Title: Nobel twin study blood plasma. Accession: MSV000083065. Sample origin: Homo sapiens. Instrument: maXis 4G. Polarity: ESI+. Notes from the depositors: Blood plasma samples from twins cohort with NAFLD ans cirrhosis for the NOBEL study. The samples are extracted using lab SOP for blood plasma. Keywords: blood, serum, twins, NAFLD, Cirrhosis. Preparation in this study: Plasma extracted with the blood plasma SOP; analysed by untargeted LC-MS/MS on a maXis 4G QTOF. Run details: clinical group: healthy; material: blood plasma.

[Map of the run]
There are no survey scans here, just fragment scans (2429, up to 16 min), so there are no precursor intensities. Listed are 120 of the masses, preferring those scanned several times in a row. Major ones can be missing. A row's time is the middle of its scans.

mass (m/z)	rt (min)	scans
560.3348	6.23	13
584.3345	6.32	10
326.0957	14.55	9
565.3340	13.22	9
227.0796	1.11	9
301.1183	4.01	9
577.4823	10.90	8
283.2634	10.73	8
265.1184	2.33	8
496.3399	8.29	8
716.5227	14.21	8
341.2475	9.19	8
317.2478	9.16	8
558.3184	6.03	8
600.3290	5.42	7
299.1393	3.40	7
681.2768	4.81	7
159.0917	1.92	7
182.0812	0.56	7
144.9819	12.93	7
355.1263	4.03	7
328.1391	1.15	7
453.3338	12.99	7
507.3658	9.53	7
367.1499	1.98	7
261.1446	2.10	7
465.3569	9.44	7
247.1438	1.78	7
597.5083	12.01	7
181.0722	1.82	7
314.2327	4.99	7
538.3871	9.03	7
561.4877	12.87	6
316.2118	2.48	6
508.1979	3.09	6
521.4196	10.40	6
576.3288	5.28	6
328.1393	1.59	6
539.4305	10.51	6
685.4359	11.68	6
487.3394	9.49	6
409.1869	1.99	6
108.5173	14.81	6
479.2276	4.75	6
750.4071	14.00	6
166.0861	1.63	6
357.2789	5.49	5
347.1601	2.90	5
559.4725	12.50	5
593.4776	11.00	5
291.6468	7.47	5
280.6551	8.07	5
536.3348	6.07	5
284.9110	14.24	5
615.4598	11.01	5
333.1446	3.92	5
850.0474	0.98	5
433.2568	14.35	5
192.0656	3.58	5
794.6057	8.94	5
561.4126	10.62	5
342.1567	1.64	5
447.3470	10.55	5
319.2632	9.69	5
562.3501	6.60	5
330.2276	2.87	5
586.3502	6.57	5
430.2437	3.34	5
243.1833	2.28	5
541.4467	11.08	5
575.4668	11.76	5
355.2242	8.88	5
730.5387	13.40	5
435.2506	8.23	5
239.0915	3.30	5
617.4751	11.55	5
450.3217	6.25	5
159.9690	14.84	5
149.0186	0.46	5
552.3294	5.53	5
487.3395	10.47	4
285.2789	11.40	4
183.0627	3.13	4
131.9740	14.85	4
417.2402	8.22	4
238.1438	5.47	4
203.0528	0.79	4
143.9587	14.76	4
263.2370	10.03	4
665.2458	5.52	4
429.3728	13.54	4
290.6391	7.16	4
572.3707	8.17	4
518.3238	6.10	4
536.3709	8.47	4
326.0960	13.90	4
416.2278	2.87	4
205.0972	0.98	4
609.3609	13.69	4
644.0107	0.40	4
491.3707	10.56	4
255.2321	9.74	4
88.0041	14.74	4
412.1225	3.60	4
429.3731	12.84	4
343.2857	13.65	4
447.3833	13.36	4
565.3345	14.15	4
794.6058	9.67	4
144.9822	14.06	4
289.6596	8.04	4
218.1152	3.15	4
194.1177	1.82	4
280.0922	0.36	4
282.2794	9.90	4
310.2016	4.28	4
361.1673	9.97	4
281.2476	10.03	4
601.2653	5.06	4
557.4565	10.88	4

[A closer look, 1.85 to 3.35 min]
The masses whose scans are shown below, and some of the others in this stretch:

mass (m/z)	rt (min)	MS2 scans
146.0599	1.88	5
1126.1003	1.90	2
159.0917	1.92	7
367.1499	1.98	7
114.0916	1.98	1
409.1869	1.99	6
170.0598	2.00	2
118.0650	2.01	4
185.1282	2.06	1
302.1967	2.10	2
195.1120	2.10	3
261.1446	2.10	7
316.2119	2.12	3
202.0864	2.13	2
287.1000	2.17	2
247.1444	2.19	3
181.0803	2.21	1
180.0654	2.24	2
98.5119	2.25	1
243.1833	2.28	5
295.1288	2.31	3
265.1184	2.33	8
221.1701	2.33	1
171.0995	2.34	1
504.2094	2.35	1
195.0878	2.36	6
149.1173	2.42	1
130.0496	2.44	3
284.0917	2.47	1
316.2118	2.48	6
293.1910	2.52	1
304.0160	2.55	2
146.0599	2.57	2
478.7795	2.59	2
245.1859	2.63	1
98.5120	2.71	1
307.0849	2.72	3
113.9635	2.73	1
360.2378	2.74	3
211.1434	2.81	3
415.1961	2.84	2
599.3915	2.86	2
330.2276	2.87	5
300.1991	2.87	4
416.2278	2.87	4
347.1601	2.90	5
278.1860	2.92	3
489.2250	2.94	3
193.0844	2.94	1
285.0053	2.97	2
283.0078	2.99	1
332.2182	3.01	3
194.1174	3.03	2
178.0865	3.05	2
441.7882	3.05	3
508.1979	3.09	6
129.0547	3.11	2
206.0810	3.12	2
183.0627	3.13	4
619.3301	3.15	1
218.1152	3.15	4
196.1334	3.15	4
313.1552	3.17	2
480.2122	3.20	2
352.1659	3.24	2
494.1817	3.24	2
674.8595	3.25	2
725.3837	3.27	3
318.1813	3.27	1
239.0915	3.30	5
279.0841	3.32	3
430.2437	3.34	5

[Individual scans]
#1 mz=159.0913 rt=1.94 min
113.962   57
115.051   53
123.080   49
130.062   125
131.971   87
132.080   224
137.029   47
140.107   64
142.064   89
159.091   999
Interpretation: Ion C10H11N2+, likely [M+H]+ of C10H10N2; structure open.

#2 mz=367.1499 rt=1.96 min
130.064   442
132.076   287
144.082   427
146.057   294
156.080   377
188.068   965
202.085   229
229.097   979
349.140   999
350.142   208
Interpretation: The ion is C17H23N2O7+. A better scan would help confirm this. Estimated probability 0.95.
Candidates for C17H22N2O7 [M+H]+, with the chance of each: 0.31 1-beta-D-Glucopyranosyl-L-tryptophan, NC(Cc1cn(C2OC(CO)C(O)C(O)C2O)c2ccccc12)C(=O)O; 0.03 Tryptophan 2-C-mannoside, NC(Cc1c(C2OC(CO)C(O)C(O)C2O)[nH]c2ccccc12)C(=O)O; 0.66 not listed
Assigned peaks: m/z 156.080 C11H10N+; m/z 202.085 C12H12NO2+; m/z 229.097 C13H13N2O2+; m/z 349.140 C17H21N2O6+

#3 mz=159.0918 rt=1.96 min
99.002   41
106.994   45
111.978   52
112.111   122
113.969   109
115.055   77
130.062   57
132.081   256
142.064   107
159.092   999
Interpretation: The ion is C10H11N2+. A better scan would help confirm this.

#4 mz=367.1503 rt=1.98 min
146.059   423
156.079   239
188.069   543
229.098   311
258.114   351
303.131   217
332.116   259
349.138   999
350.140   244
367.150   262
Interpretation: Tentatively 1-beta-D-Glucopyranosyl-L-tryptophan, NC(Cc1cn(C2OC(CO)C(O)C(O)C2O)c2ccccc12)C(=O)O (C17H22N2O7, [M+H]+). Estimated probability 0.56.
Candidates for C17H22N2O7 [M+H]+, with the chance of each: 0.56 1-beta-D-Glucopyranosyl-L-tryptophan, NC(Cc1cn(C2OC(CO)C(O)C(O)C2O)c2ccccc12)C(=O)O; 0.04 O=C(O)C(Cc1c[nH]c2ccccc12)NCC(=O)C(O)C(O)C(O)CO; 0.03 N-(1-Deoxy-1-fructosyl)tryptophan, O=C(O)C(Cc1c[nH]c2ccccc12)NCC1(O)OC(CO)C(O)C1O; 0.37 not listed
Assigned peaks: m/z 146.059 C9H8NO+; m/z 229.098 C13H13N2O2+; m/z 303.131 C13H21NO7+•; m/z 349.138 C17H21N2O6+; m/z 367.150 C17H23N2O7+ (precursor)

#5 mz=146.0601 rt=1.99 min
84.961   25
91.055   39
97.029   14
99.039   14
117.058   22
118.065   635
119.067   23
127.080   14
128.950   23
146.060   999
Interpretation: The ion is C9H8NO+. A better scan would help confirm this. Estimated probability 0.98.
Assigned peaks: m/z 91.055 C7H7+; m/z 118.065 C8H8N+; m/z 146.060 C9H8NO+ (precursor)

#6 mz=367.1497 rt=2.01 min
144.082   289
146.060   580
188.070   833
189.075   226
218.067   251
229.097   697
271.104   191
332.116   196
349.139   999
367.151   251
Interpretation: [M+H]+ of C17H22N2O7; probably 1-beta-D-Glucopyranosyl-L-tryptophan, NC(Cc1cn(C2OC(CO)C(O)C(O)C2O)c2ccccc12)C(=O)O or a near isomer. Estimated probability 0.72.
Candidates for C17H22N2O7 [M+H]+, with the chance of each: 0.18 1-beta-D-Glucopyranosyl-L-tryptophan, NC(Cc1cn(C2OC(CO)C(O)C(O)C2O)c2ccccc12)C(=O)O; 0.11 Tryptophan 2-C-mannoside, NC(Cc1c(C2OC(CO)C(O)C(O)C2O)[nH]c2ccccc12)C(=O)O; 0.71 not listed
Assigned peaks: m/z 146.060 C9H8NO+; m/z 188.070 C11H10NO2+; m/z 229.097 C13H13N2O2+; m/z 271.104 C12H17NO6+•; m/z 349.139 C17H21N2O6+; m/z 367.151 C17H23N2O7+ (precursor)

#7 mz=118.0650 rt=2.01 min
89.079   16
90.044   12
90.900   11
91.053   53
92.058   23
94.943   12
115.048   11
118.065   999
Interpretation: The ion is C8H8N+. A better scan would help confirm this.

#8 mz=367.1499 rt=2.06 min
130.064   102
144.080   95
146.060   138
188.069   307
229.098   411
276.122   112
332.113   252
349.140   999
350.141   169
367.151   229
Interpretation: [M+H]+ of C17H22N2O7; probably 1-beta-D-Glucopyranosyl-L-tryptophan, NC(Cc1cn(C2OC(CO)C(O)C(O)C2O)c2ccccc12)C(=O)O or a near isomer. Estimated probability 0.82.
Assigned peaks: m/z 130.064 C9H8N+; m/z 144.080 C10H10N+; m/z 146.060 C9H8NO+; m/z 229.098 C13H13N2O2+; m/z 332.113 C17H18NO6+; m/z 349.140 C17H21N2O6+; m/z 367.151 C17H23N2O7+ (precursor)

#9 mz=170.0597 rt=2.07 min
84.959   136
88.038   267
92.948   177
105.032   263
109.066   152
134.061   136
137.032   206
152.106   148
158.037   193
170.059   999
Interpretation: Ion formula probably C11H8NO+. A better scan would help confirm this.

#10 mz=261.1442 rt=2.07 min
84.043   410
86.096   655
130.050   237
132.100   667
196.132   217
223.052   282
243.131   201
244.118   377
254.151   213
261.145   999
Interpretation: The ion is C11H21N2O5+.

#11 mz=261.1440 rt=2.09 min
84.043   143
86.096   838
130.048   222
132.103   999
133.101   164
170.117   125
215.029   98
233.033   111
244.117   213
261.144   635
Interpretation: The ion is C11H21N2O5+.

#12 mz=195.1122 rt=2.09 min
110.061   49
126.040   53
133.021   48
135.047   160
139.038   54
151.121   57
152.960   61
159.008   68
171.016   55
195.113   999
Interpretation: Ion formula probably C10H15N2O2+. A better scan would help confirm this.

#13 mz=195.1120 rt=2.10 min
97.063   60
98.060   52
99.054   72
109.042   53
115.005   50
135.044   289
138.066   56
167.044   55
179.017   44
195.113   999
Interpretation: Ion formula probably C10H15N2O2+. A better scan would help confirm this.

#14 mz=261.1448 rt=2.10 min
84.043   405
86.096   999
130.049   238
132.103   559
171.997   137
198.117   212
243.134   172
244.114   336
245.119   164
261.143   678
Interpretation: [M+H]+ of C11H20N2O5; a weak lead is gamma-Glutamylleucine, CC(C)CC(NC(=O)CCC(N)C(=O)O)C(=O)O or something close to it. Estimated probability 0.58. Likely class: Carboxylic acids and derivatives.
Candidates for C11H20N2O5 [M+H]+, with the chance of each: 0.44 gamma-Glutamylleucine, CC(C)CC(NC(=O)CCC(N)C(=O)O)C(=O)O; 0.26 gamma-Glu-Ile, CCC(C)C(NC(=O)CCC(N)C(=O)O)C(=O)O; 0.04 Glu-Leu, CC(C)CC(NC(=O)C(N)CCC(=O)O)C(=O)O; 0.04 2-[[(4S)-4-amino-4-carboxybutanoyl]amino]hexanoic acid, CCCCC(NC(=O)CCC(N)C(=O)O)C(=O)O; 0.22 not listed
Assigned peaks: m/z 86.096 C5H12N+; m/z 130.049 C5H8NO3+; m/z 132.103 C6H14NO2+; m/z 243.134 C11H19N2O4+; m/z 261.143 C11H21N2O5+ (precursor)

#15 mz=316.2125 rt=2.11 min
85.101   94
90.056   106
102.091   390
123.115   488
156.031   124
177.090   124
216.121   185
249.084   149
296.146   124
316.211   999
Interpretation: Ion formula probably C16H30NO5+.

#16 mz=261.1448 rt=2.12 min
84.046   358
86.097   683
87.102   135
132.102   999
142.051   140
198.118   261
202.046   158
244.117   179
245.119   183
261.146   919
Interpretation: Neutral losses: NH3 to 244.117, C5H7NO3 to 132.102. Low-mass fragments fit 132.102 C6H14NO2+.

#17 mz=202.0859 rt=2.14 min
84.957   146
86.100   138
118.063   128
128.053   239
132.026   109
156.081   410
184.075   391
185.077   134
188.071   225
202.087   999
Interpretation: Neutral losses: H2O to 184.075, CH2O2 to 156.081. Low-mass fragments fit 156.081 C11H10N+.

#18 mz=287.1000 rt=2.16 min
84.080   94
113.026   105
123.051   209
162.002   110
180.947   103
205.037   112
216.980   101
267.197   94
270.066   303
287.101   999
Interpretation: The ion is C13H16N2NaO4+. This ion alone may not settle the call.

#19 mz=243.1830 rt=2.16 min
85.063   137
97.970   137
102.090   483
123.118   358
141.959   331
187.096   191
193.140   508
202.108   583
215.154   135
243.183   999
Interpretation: Unassigned.

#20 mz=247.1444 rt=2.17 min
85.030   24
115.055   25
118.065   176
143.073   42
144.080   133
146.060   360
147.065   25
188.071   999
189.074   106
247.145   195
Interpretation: The ion is C14H19N2O2+. A better scan would help confirm this.

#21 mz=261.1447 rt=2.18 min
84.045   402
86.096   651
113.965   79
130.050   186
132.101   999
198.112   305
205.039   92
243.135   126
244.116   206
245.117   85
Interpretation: [M+H]+ of C11H20N2O5; a weak lead is gamma-Glutamylleucine, CC(C)CC(NC(=O)CCC(N)C(=O)O)C(=O)O or something close to it. A better scan would help confirm this. Estimated probability 0.54.
Candidates for C11H20N2O5 [M+H]+, with the chance of each: 0.40 gamma-Glutamylleucine, CC(C)CC(NC(=O)CCC(N)C(=O)O)C(=O)O; 0.18 gamma-Glu-Ile, CCC(C)C(NC(=O)CCC(N)C(=O)O)C(=O)O; 0.04 2-[[(4S)-4-amino-4-carboxybutanoyl]amino]hexanoic acid, CCCCC(NC(=O)CCC(N)C(=O)O)C(=O)O; 0.38 not listed
Assigned peaks: m/z 86.096 C5H12N+; m/z 130.050 C5H8NO3+; m/z 132.101 C6H14NO2+; m/z 198.112 C10H16NO3+

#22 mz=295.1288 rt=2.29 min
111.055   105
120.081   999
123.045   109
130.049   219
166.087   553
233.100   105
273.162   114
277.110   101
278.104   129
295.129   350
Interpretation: Tentatively Glutamylphenylalanine, NC(CCC(=O)NC(Cc1ccccc1)C(=O)O)C(=O)O (C14H18N2O5, [M+H]+). Estimated probability 0.56.
Candidates for C14H18N2O5 [M+H]+, with the chance of each: 0.56 Glutamylphenylalanine, NC(CCC(=O)NC(Cc1ccccc1)C(=O)O)C(=O)O; 0.44 not listed
Assigned peaks: m/z 111.055 C5H7N2O+; m/z 120.081 C8H10N+; m/z 130.049 C5H8NO3+; m/z 166.087 C9H12NO2+; m/z 295.129 C14H19N2O5+ (precursor)

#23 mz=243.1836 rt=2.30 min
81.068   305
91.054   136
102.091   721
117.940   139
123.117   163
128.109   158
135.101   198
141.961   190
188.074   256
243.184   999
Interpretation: Low-mass fragments fit 123.117 C9H15+, 91.054 C7H7+. Often a marker: 91.054 (benzyl or tropylium); isomers are possible.

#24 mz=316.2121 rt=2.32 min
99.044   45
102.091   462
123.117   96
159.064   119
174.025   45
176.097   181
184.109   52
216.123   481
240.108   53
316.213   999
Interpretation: Ion C16H30NO5+, likely [M+H]+ of C16H29NO5; structure open. Estimated probability 0.80.
Candidates for C16H29NO5 [M+H]+, with the chance of each: 0.32 COC(=O)CCC(=O)OCCN1C(C)(C)CC(O)CC1(C)C; 0.22 C=C(CC(=O)OC)OOCCN1C(C)(C)CC(O)CC1(C)C; 0.03 COC(=O)CCC(=O)OCCN1C(C)(C)CCC(O)C1(C)C; 0.43 not listed
Assigned peaks: m/z 99.044 C5H7O2+; m/z 102.091 C5H12NO+; m/z 123.117 C9H15+; m/z 159.064 C7H11O4+; m/z 216.123 C10H18NO4+; m/z 316.213 C16H30NO5+ (precursor)

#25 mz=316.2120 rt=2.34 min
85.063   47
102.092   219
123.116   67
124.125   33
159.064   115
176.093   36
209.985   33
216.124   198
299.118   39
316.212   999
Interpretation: Ion C16H30NO5+, likely [M+H]+ of C16H29NO5; structure open. Estimated probability 0.74.
Candidates for C16H29NO5 [M+H]+, with the chance of each: 0.39 COC(=O)CCC(=O)OCCN1C(C)(C)CC(O)CC1(C)C; 0.21 C=C(CC(=O)OC)OOCCN1C(C)(C)CC(O)CC1(C)C; 0.40 not listed
Assigned peaks: m/z 102.092 C5H12NO+; m/z 123.116 C9H15+; m/z 216.124 C10H18NO4+; m/z 316.212 C16H30NO5+ (precursor)

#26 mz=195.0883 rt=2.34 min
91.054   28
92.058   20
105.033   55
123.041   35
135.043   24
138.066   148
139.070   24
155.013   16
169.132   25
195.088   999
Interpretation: Ion formula probably C8H11N4O2+. Estimated probability 0.66.
Assigned peaks: m/z 138.066 C6H8N3O+; m/z 195.088 C8H11N4O2+ (precursor)

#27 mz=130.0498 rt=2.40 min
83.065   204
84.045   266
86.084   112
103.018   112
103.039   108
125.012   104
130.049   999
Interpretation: The ion is C5H8NO3+. Possibly formed in the source.

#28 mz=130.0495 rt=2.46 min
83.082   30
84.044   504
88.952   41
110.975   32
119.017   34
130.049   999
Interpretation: The ion is C5H8NO3+. Possibly formed in the source. Estimated probability 1.00.
Assigned peaks: m/z 84.044 C4H6NO+; m/z 130.049 C5H8NO3+ (precursor)

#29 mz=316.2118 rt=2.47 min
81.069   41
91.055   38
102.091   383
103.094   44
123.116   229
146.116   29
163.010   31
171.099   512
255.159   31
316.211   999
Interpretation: Ion C16H30NO5+, likely [M+H]+ of C16H29NO5; structure open. A better scan would help confirm this. Estimated probability 0.74.
Candidates for C16H29NO5 [M+H]+, with the chance of each: 0.16 COC(=O)CCC(=O)OCCN1C(C)(C)CC(O)CC1(C)C; 0.84 not listed
Assigned peaks: m/z 81.069 C6H9+; m/z 91.055 C7H7+; m/z 102.091 C5H12NO+; m/z 123.116 C9H15+; m/z 255.159 C14H23O4+; m/z 316.211 C16H30NO5+ (precursor)

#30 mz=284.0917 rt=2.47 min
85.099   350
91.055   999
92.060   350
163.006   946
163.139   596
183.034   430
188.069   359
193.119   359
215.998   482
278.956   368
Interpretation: Low-mass fragments fit 91.055 C7H7+. Often a marker: 91.055 (benzyl or tropylium); isomers are possible.

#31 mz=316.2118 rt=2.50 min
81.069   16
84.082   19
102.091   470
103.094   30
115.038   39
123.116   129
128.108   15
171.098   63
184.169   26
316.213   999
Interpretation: Ion C16H30NO5+, likely [M+H]+ of C16H29NO5; structure open. A better scan would help confirm this. Estimated probability 0.74.
Candidates for C16H29NO5 [M+H]+, with the chance of each: 0.16 COC(=O)CCC(=O)OCCN1C(C)(C)CC(O)CC1(C)C; 0.84 not listed
Assigned peaks: m/z 84.082 C5H10N+; m/z 102.091 C5H12NO+; m/z 115.038 C5H7O3+; m/z 123.116 C9H15+; m/z 184.169 C11H22NO+; m/z 316.213 C16H30NO5+ (precursor)

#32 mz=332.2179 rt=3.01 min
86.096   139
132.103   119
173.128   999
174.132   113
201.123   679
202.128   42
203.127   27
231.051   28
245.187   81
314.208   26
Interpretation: Ion C15H30N3O5+, likely [M+H]+ of C15H29N3O5; structure open. Estimated probability 0.97. Likely class: Carboxylic acids and derivatives.
Candidates for C15H29N3O5 [M+H]+, with the chance of each: 0.23 Ser-Leu-Leu, CC(C)CC(NC(=O)C(CC(C)C)NC(=O)C(N)CO)C(=O)O; 0.09 Ser-Leu-Ile, CCC(C)C(NC(=O)C(CC(C)C)NC(=O)C(N)CO)C(=O)O; 0.07 Ser-Ile-Leu, CCC(C)C(NC(=O)C(N)CO)C(=O)NC(CC(C)C)C(=O)O; 0.05 Ser-Ile-Ile, CCC(C)C(NC(=O)C(NC(=O)C(N)CO)C(C)CC)C(=O)O; 0.56 not listed
Assigned peaks: m/z 86.096 C5H12N+; m/z 132.103 C6H14NO2+; m/z 173.128 C8H17N2O2+; m/z 201.123 C9H17N2O3+

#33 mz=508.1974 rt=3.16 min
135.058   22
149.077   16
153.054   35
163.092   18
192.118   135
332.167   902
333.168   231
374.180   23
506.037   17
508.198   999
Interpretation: Ion C25H31FNO9+, likely [M+H]+ of C25H30FNO9; structure open. Estimated probability 0.87. Likely class: Organooxygen compounds.
Candidates for C25H30FNO9 [M+H]+, with the chance of each: 0.15 COc1cc(OCC2CNCCC2c2ccc(F)cc2)ccc1OC1OC(C(=O)O)C(O)C(O)C1O; 0.05 COc1cc(OC2OC(C(=O)O)C(O)C(O)C2O)ccc1OCC1CNCCC1c1ccc(F)cc1 (in silico); 0.03 COc1ccc(OCC2CNCCC2c2ccc(F)cc2)cc1OC1OC(C(=O)O)C(O)C(O)C1O (in silico); 0.77 not listed
Assigned peaks: m/z 192.118 C12H15FN+; m/z 332.167 C19H23FNO3+; m/z 508.198 C25H31FNO9+ (precursor)

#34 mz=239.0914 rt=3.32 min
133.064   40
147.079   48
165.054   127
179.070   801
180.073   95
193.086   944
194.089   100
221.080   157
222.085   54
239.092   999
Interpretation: The ion is C12H15O5+. Estimated probability 1.00.
Assigned peaks: m/z 133.064 C9H9O+; m/z 165.054 C9H9O3+; m/z 179.070 C10H11O3+; m/z 193.086 C11H13O3+; m/z 221.080 C12H13O4+; m/z 239.092 C12H15O5+ (precursor)

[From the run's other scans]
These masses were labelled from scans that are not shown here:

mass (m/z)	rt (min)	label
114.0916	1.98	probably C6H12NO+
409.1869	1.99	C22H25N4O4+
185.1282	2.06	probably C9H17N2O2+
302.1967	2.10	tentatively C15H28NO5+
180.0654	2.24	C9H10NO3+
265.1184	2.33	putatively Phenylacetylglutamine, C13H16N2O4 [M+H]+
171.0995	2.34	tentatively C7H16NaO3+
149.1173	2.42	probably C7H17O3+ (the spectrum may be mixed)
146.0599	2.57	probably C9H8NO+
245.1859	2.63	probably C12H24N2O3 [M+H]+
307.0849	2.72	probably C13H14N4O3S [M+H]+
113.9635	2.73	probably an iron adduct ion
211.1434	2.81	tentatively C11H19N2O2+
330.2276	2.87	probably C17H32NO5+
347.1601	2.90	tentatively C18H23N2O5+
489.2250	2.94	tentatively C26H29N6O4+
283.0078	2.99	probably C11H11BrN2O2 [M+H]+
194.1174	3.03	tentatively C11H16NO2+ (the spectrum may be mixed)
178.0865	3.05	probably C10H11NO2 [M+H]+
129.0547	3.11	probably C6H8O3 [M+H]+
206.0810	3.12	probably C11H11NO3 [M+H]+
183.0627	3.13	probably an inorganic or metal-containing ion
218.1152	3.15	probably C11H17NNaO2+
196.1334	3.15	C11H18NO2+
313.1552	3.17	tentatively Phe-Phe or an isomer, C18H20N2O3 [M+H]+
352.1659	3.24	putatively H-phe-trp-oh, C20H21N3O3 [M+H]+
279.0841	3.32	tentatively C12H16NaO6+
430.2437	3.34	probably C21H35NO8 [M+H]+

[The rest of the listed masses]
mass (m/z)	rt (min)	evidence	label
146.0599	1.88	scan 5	probably C9H8NO+
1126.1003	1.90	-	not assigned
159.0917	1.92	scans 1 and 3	probably C10H10N2 [M+H]+
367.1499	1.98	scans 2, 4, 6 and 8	likely 1-beta-D-Glucopyranosyl-L-tryptophan or an isomer, C17H22N2O7 [M+H]+
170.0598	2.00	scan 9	tentatively C11H8NO+
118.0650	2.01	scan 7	probably C8H8N+
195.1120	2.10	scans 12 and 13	tentatively C10H15N2O2+
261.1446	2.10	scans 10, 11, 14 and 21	tentatively gamma-Glutamylleucine or an isomer, C11H20N2O5 [M+H]+
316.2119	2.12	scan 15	tentatively C16H30NO5+
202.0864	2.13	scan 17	not assigned
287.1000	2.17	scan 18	probably C13H16N2NaO4+
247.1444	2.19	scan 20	probably C14H19N2O2+
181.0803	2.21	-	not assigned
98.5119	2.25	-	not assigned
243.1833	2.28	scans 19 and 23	not assigned
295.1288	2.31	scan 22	tentatively Glutamylphenylalanine, C14H18N2O5 [M+H]+
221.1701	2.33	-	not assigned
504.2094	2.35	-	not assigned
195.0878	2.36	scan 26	tentatively C8H11N4O2+
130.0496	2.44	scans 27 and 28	probably C5H8NO3+
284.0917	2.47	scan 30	not assigned
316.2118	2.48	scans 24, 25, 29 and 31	probably C16H29NO5 [M+H]+
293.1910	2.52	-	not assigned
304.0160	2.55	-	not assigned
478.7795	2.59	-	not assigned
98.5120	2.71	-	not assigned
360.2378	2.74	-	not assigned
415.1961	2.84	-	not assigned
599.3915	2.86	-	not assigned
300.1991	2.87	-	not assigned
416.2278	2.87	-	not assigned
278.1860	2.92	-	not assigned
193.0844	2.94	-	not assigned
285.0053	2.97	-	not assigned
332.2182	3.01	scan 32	probably C15H29N3O5 [M+H]+
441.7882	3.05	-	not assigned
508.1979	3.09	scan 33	probably C25H30FNO9 [M+H]+
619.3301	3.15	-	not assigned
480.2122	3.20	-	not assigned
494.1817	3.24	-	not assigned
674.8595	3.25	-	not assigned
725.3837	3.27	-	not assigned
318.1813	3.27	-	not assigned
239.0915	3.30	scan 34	C12H15O5+